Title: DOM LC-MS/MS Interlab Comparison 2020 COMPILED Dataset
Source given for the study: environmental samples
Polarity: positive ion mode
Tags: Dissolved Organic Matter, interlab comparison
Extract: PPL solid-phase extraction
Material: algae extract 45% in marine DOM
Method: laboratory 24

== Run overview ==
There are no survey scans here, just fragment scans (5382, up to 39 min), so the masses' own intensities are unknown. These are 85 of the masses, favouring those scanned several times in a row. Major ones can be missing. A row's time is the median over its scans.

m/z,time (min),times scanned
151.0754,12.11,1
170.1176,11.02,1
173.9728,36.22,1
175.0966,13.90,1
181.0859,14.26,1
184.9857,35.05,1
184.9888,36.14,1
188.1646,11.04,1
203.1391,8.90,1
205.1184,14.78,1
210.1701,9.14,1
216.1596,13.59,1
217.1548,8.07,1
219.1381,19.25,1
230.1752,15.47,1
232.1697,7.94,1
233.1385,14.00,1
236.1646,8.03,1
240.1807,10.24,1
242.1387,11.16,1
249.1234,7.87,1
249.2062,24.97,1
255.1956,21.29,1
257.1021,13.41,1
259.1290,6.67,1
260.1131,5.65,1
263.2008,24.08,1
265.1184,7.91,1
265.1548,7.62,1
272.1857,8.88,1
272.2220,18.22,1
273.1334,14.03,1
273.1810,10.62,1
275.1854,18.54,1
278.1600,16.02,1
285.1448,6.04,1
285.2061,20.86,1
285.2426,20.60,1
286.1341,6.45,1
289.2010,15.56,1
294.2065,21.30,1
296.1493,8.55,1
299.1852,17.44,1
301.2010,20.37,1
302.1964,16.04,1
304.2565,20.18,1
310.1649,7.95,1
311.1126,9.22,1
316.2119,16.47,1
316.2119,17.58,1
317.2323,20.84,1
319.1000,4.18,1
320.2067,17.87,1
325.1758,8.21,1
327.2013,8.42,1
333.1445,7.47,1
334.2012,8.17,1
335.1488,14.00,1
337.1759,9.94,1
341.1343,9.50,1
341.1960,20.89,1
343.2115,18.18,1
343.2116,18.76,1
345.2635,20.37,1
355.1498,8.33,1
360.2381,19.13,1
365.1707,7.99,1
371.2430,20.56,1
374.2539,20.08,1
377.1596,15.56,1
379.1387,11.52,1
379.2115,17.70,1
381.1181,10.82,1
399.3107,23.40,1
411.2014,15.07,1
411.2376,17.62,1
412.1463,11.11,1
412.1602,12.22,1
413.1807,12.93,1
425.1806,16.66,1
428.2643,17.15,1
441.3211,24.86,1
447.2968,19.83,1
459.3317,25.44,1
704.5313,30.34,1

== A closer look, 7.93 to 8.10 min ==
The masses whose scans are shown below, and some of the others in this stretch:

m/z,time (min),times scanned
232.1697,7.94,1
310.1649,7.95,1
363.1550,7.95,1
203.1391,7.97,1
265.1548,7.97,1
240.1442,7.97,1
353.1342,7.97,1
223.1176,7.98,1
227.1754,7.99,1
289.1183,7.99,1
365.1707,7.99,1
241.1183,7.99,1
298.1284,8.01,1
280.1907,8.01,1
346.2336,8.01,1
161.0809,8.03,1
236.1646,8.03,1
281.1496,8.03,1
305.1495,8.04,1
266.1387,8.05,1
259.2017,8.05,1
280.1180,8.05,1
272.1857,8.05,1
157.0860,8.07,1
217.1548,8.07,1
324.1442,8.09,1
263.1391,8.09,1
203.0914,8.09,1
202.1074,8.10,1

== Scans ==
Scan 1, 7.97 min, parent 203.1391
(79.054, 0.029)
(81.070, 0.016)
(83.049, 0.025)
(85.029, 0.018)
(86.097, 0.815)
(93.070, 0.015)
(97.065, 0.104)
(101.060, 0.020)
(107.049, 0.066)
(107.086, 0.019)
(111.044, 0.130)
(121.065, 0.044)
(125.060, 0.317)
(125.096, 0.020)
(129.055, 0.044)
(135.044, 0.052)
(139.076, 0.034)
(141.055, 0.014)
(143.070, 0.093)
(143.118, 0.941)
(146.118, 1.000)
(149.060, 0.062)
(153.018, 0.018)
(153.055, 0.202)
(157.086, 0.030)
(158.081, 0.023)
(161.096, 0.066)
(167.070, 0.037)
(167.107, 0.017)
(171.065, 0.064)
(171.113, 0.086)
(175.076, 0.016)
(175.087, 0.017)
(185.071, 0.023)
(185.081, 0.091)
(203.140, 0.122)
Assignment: Assigned product ions: 146.118 C7H16NO2+, 143.118 C7H15N2O+, 125.060 C7H9O2+, 111.044 C6H7O2+, 97.065 C6H9O+, 86.097 C5H12N+. Likely formula C9H18N2O3 ([M+H]+, ion C9H19N2O3+). Confidence 1.00. Class: Carboxylic acids and derivatives.
Possible structures for C9H18N2O3 [M+H]+ (probability): methyl (2S)-2-[(2-aminoacetyl)amino]-4-methylpentanoate, COC(=O)C(CC(C)C)NC(=O)CN: 0.27; not listed: 0.73

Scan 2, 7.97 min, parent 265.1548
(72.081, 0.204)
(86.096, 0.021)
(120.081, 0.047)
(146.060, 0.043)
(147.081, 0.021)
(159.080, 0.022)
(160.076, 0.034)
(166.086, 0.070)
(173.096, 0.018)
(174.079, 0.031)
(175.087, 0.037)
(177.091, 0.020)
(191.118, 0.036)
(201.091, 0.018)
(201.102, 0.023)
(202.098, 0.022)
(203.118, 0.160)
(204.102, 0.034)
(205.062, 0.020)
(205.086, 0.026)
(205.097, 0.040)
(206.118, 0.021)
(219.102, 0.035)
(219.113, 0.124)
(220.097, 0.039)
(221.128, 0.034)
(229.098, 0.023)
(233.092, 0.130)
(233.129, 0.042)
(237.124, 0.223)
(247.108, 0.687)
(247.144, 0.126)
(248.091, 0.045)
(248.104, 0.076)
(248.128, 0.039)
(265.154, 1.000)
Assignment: Neutral losses: H2O to 247.144, C2H4 to 237.124, C2H6O to 219.113. Likely formula C14H20N2O3 ([M+H]+, ion C14H21N2O3+). Confidence 0.90.

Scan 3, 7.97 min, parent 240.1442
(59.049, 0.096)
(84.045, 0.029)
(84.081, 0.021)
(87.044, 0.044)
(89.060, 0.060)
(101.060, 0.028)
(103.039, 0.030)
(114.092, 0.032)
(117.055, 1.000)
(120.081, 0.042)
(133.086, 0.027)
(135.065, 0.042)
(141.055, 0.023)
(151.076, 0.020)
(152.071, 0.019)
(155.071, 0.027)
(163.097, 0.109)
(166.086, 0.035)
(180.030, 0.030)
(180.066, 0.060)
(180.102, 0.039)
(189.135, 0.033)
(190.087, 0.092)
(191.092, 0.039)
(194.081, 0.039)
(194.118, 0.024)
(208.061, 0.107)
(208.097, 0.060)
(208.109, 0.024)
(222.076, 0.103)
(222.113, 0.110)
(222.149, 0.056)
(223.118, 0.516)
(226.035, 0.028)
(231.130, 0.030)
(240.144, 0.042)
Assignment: Neutral losses: NH3 to 223.118. Assigned ions: 223.118 C9H19O6+, 163.097 C7H15O4+, 117.055 C5H9O3+. Tentatively methyl 2-[2-[2-(2-hydroxyethoxy)ethoxy]ethoxy]acetate, COC(=O)COCCOCCOCCO or a related isomer (C9H18O6, [M+NH4]+). Confidence 0.51. Class: Carboxylic acids and derivatives.
Possible structures for C9H18O6 [M+NH4]+ (probability): methyl 2-[2-[2-(2-hydroxyethoxy)ethoxy]ethoxy]acetate, COC(=O)COCCOCCOCCO: 0.44; 2-[2-(2-hydroxyethoxy)ethoxy]ethyl 2-methoxyacetate, COCC(=O)OCCOCCOCCO: 0.04; not listed: 0.52

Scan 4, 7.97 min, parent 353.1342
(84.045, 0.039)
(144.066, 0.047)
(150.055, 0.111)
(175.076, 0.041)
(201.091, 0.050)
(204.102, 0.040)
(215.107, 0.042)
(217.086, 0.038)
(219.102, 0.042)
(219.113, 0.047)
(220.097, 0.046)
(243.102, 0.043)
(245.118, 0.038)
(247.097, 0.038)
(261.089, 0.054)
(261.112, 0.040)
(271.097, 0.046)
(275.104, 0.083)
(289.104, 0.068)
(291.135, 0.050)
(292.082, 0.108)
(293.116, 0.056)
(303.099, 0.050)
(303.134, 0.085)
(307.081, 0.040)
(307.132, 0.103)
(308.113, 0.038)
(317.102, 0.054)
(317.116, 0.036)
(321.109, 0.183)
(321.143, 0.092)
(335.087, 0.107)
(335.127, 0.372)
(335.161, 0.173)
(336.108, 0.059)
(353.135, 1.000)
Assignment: Neutral losses: NH3 to 336.108, CH4O to 321.109, CH3NO to 308.113, C8H13NO5 to 150.055. Tentative composition C16H21N2O7+. This spectrum alone may not be enough to confirm it. Confidence 0.71.

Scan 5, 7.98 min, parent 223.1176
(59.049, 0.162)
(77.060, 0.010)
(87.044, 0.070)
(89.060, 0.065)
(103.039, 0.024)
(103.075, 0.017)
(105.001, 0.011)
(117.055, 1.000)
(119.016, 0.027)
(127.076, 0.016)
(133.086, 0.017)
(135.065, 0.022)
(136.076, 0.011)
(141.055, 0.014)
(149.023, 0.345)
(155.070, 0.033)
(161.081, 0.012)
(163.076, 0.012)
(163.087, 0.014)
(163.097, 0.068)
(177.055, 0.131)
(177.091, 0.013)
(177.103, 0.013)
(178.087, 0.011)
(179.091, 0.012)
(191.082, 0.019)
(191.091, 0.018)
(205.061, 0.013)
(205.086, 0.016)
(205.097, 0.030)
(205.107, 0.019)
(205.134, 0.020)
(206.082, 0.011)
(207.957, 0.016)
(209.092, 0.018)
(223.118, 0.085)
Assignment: Comes out with scan 3, and together they fit one molecule, C9H18O6, as [M+NH4]+ there and [M+H]+ here. That would make the ion C9H19O6+.

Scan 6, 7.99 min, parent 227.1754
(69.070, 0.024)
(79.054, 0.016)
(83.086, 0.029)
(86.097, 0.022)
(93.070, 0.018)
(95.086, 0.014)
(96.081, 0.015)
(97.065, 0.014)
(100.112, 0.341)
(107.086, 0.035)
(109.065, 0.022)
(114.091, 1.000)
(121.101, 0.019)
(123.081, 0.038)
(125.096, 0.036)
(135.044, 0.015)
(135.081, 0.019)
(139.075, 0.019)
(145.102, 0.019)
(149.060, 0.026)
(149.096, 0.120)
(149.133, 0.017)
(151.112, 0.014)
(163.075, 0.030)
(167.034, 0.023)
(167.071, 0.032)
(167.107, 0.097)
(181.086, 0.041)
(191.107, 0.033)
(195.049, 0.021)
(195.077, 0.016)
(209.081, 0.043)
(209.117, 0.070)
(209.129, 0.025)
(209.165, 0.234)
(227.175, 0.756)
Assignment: The ion is C12H23N2O2+. Confidence 0.99.

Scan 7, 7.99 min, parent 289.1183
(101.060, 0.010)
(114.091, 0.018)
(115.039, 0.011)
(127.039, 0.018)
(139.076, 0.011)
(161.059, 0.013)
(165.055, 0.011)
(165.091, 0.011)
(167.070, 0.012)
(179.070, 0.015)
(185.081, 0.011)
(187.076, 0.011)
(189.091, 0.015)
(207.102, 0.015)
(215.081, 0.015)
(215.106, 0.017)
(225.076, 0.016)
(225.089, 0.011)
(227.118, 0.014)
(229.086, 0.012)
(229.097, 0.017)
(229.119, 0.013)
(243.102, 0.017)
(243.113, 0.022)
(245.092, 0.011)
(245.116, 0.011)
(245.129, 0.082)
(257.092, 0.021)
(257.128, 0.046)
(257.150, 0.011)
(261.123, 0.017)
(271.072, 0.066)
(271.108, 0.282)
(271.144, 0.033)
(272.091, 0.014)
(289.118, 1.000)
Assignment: Fragment formulas: 271.108 C15H15N2O3+, 245.129 C14H17N2O2+, 243.113 C14H15N2O2+. The ion is C15H17N2O4+. Possibly formed in the source. Confidence 0.99.

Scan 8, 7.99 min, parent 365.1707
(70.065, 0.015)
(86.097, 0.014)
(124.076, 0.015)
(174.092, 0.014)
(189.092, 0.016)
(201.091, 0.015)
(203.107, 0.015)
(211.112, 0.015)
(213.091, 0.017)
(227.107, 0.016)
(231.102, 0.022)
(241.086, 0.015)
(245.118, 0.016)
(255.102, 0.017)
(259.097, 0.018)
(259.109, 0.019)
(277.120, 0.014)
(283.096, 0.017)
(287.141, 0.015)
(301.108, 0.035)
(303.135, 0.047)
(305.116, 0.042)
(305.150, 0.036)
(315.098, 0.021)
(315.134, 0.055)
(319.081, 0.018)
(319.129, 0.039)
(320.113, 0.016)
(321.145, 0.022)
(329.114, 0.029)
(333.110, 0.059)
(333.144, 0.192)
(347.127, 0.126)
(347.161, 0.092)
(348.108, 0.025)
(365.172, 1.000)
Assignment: Assigned product ions: 347.161 C18H23N2O5+, 333.144 C17H21N2O5+. The ion is C18H25N2O6+. Confidence 0.97.

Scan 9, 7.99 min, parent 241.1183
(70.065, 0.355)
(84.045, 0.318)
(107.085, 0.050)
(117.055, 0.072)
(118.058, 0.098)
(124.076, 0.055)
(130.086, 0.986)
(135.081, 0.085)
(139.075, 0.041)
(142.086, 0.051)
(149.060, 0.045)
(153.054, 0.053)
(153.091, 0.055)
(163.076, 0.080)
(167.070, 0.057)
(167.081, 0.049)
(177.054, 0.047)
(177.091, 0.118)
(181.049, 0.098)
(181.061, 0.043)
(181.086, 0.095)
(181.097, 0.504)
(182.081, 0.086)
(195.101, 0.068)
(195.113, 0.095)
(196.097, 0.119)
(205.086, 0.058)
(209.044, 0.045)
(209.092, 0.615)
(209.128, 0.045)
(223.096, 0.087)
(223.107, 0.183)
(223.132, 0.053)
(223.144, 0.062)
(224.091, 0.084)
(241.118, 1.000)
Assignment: Neutral losses: H2O to 223.107, CH4O to 209.092, CH3NO to 196.097, C2H4O2 to 181.097. Fragments: 209.092 C10H13N2O3+, 181.097 C9H13N2O2+, 130.086 C6H12NO2+, 70.065 C4H8N+. Likely formula C11H16N2O4 ([M+H]+, ion C11H17N2O4+). Confidence 0.79. Class: Carboxylic acids and derivatives.

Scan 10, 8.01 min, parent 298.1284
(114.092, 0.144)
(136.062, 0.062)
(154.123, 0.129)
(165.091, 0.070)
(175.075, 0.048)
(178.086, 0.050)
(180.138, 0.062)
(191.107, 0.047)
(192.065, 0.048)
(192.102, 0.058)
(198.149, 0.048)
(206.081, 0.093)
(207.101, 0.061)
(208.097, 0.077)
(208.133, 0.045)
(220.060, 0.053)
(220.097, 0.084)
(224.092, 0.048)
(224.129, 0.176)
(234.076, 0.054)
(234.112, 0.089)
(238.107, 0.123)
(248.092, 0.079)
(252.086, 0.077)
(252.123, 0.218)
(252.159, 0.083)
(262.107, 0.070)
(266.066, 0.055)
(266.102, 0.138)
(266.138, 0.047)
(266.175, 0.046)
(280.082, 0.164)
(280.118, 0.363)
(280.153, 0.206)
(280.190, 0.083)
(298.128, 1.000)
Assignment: Neutral losses: H2O to 280.118, CH4O to 266.102, CH2O2 to 252.123, C2H2O3 to 224.129. Fragments: 280.118 C14H18NO5+, 252.123 C13H18NO4+, 224.129 C12H18NO3+, 114.092 C6H12NO+. Likely formula C14H19NO6 ([M+H]+, ion C14H20NO6+). Confidence 0.80.

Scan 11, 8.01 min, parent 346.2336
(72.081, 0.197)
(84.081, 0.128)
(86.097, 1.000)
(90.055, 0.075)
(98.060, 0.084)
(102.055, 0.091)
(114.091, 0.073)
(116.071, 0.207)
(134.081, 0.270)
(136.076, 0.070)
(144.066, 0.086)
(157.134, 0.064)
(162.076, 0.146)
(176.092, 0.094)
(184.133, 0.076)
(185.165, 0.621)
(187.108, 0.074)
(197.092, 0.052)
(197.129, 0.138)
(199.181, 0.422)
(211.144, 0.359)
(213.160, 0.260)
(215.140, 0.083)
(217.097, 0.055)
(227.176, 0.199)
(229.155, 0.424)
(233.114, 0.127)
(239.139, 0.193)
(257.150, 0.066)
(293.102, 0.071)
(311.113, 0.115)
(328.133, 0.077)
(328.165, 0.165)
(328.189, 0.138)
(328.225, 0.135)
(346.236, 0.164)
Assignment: Peaks explained: 229.155 C11H21N2O3+, 211.144 C11H19N2O2+, 199.181 C11H23N2O+, 185.165 C10H21N2O+, 134.081 C5H12NO3+, 86.097 C5H12N+. Likely formula C16H31N3O5 ([M+H]+, ion C16H32N3O5+). Confidence 0.96. Class: Polypeptides.

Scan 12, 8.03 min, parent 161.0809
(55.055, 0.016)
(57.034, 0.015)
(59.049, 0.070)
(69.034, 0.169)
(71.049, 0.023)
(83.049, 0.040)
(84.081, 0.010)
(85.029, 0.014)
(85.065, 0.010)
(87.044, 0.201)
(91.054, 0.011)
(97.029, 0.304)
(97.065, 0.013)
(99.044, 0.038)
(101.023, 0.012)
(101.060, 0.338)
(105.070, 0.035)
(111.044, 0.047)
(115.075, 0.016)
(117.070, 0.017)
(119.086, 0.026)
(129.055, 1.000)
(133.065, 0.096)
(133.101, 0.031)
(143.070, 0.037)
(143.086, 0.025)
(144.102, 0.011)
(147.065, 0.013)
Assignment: Likely formula C7H12O4 ([M+H]+, ion C7H13O4+). Confidence 0.91.

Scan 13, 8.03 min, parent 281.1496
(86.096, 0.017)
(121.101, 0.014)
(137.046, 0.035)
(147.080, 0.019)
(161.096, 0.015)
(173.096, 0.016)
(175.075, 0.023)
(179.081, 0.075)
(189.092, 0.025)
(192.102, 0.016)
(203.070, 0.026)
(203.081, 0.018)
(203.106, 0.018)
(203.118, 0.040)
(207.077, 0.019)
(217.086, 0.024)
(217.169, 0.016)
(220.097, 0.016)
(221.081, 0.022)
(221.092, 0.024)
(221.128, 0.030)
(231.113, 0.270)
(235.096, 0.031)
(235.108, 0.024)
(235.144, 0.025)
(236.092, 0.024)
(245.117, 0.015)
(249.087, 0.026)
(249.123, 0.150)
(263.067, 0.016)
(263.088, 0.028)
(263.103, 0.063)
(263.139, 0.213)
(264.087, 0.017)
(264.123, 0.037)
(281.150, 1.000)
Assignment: Likely formula C14H20N2O4 ([M+H]+, ion C14H21N2O4+). Confidence 0.83.

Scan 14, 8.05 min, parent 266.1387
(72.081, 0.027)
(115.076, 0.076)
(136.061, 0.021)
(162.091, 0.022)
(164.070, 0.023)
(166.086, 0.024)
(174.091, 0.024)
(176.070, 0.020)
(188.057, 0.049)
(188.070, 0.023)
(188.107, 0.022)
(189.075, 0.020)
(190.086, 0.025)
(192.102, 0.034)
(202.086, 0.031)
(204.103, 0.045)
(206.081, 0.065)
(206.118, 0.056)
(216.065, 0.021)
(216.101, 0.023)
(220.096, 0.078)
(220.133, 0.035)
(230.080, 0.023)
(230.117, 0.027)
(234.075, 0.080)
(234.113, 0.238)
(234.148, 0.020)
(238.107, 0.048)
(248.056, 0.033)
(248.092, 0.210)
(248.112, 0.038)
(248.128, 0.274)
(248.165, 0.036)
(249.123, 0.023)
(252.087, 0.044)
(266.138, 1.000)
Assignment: The ion is C14H20NO4+. Confidence 1.00.

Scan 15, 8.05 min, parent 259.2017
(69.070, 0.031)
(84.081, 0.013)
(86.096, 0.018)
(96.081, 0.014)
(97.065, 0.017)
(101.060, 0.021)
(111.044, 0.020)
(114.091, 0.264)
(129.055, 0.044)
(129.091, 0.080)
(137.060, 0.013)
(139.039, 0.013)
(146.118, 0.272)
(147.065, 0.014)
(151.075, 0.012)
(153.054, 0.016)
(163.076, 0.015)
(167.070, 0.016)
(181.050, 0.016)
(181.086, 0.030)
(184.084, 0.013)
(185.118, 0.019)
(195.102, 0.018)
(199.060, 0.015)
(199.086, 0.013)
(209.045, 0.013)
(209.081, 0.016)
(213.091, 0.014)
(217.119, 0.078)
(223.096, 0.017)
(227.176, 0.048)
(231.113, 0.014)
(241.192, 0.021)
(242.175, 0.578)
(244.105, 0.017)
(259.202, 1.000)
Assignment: Likely formula C13H26N2O3 ([M+H]+, ion C13H27N2O3+). Confidence 0.95. Class: Fatty Acyls.
Possible structures for C13H26N2O3 [M+H]+ (probability): methyl 6-(6-aminohexanoylamino)hexanoate, COC(=O)CCCCCNC(=O)CCCCCN (in silico): 0.21; not listed: 0.79

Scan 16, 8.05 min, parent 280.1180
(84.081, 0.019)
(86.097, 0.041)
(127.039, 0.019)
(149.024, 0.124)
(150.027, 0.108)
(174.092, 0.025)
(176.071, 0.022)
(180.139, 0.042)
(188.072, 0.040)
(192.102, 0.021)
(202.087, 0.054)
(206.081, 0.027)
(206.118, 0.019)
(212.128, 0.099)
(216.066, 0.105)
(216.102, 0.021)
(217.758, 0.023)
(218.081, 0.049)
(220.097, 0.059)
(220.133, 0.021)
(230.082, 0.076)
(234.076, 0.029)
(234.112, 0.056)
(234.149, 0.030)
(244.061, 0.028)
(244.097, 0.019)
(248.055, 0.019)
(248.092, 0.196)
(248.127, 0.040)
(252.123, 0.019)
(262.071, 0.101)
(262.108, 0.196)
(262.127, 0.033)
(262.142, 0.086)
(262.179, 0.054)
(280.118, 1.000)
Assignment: The ion is C14H18NO5+. Confidence 0.99.

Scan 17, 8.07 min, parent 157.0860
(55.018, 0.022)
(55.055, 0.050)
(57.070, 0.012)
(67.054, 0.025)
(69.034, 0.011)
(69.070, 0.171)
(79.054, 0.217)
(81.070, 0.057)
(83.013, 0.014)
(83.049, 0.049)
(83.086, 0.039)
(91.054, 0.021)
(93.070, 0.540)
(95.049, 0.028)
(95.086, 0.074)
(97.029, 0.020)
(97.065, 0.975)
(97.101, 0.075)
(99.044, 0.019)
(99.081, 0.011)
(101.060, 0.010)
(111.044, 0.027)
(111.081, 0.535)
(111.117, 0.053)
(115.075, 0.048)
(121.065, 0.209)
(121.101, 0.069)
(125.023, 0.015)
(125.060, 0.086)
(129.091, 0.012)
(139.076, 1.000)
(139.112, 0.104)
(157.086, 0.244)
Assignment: Peaks explained: 139.076 C8H11O2+, 97.065 C6H9O+. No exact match. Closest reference: Terrein, CC=CC1=CC(=O)C(O)C1O ([M+H]+ 155.0703), shifted by +2.0157 (+H2). So [M+H]+ of C8H12O3. The link is tentative.

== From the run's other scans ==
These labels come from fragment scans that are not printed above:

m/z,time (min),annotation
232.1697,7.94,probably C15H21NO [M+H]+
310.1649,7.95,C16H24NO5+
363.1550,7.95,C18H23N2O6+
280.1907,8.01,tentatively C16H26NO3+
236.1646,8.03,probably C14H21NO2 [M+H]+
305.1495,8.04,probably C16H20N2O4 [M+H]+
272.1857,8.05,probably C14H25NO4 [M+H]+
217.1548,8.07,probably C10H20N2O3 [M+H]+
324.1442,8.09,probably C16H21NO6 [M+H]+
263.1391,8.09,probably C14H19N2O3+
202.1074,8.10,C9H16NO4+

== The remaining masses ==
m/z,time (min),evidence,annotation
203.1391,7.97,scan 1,probably C9H18N2O3 [M+H]+
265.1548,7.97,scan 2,probably C14H20N2O3 [M+H]+
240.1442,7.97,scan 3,"tentatively methyl 2-[2-[2-(2-hydroxyethoxy)ethoxy]ethoxy]acetate or an isomer, C9H18O6 [M+NH4]+, usually a lab contaminant"
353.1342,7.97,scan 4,tentatively C16H21N2O7+
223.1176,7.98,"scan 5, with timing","probably [M+H]+ of the molecule that gives 240.1442 (C9H18O6), usually a lab contaminant"
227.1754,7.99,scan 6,C12H23N2O2+
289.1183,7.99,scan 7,C15H17N2O4+
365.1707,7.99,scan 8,C18H25N2O6+
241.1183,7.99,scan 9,probably C11H16N2O4 [M+H]+
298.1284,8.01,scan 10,probably C14H19NO6 [M+H]+
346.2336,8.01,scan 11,probably C16H31N3O5 [M+H]+
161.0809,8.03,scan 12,probably C7H12O4 [M+H]+
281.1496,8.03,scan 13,probably C14H20N2O4 [M+H]+
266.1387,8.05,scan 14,C14H20NO4+
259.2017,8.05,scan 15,probably C13H26N2O3 [M+H]+
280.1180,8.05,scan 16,C14H18NO5+
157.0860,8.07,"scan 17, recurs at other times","probably C8H12O3 [M+H]+ (perhaps background, or a peak's tail)"
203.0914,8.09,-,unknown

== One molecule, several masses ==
- At 7.97 min, 2 masses probably come from one molecule, tentatively methyl 2-[2-[2-(2-hydroxyethoxy)ethoxy]ethoxy]acetate or an isomer (C9H18O6), usually a lab contaminant: 240.1442 [M+NH4]+ and 223.1176 [M+H]+.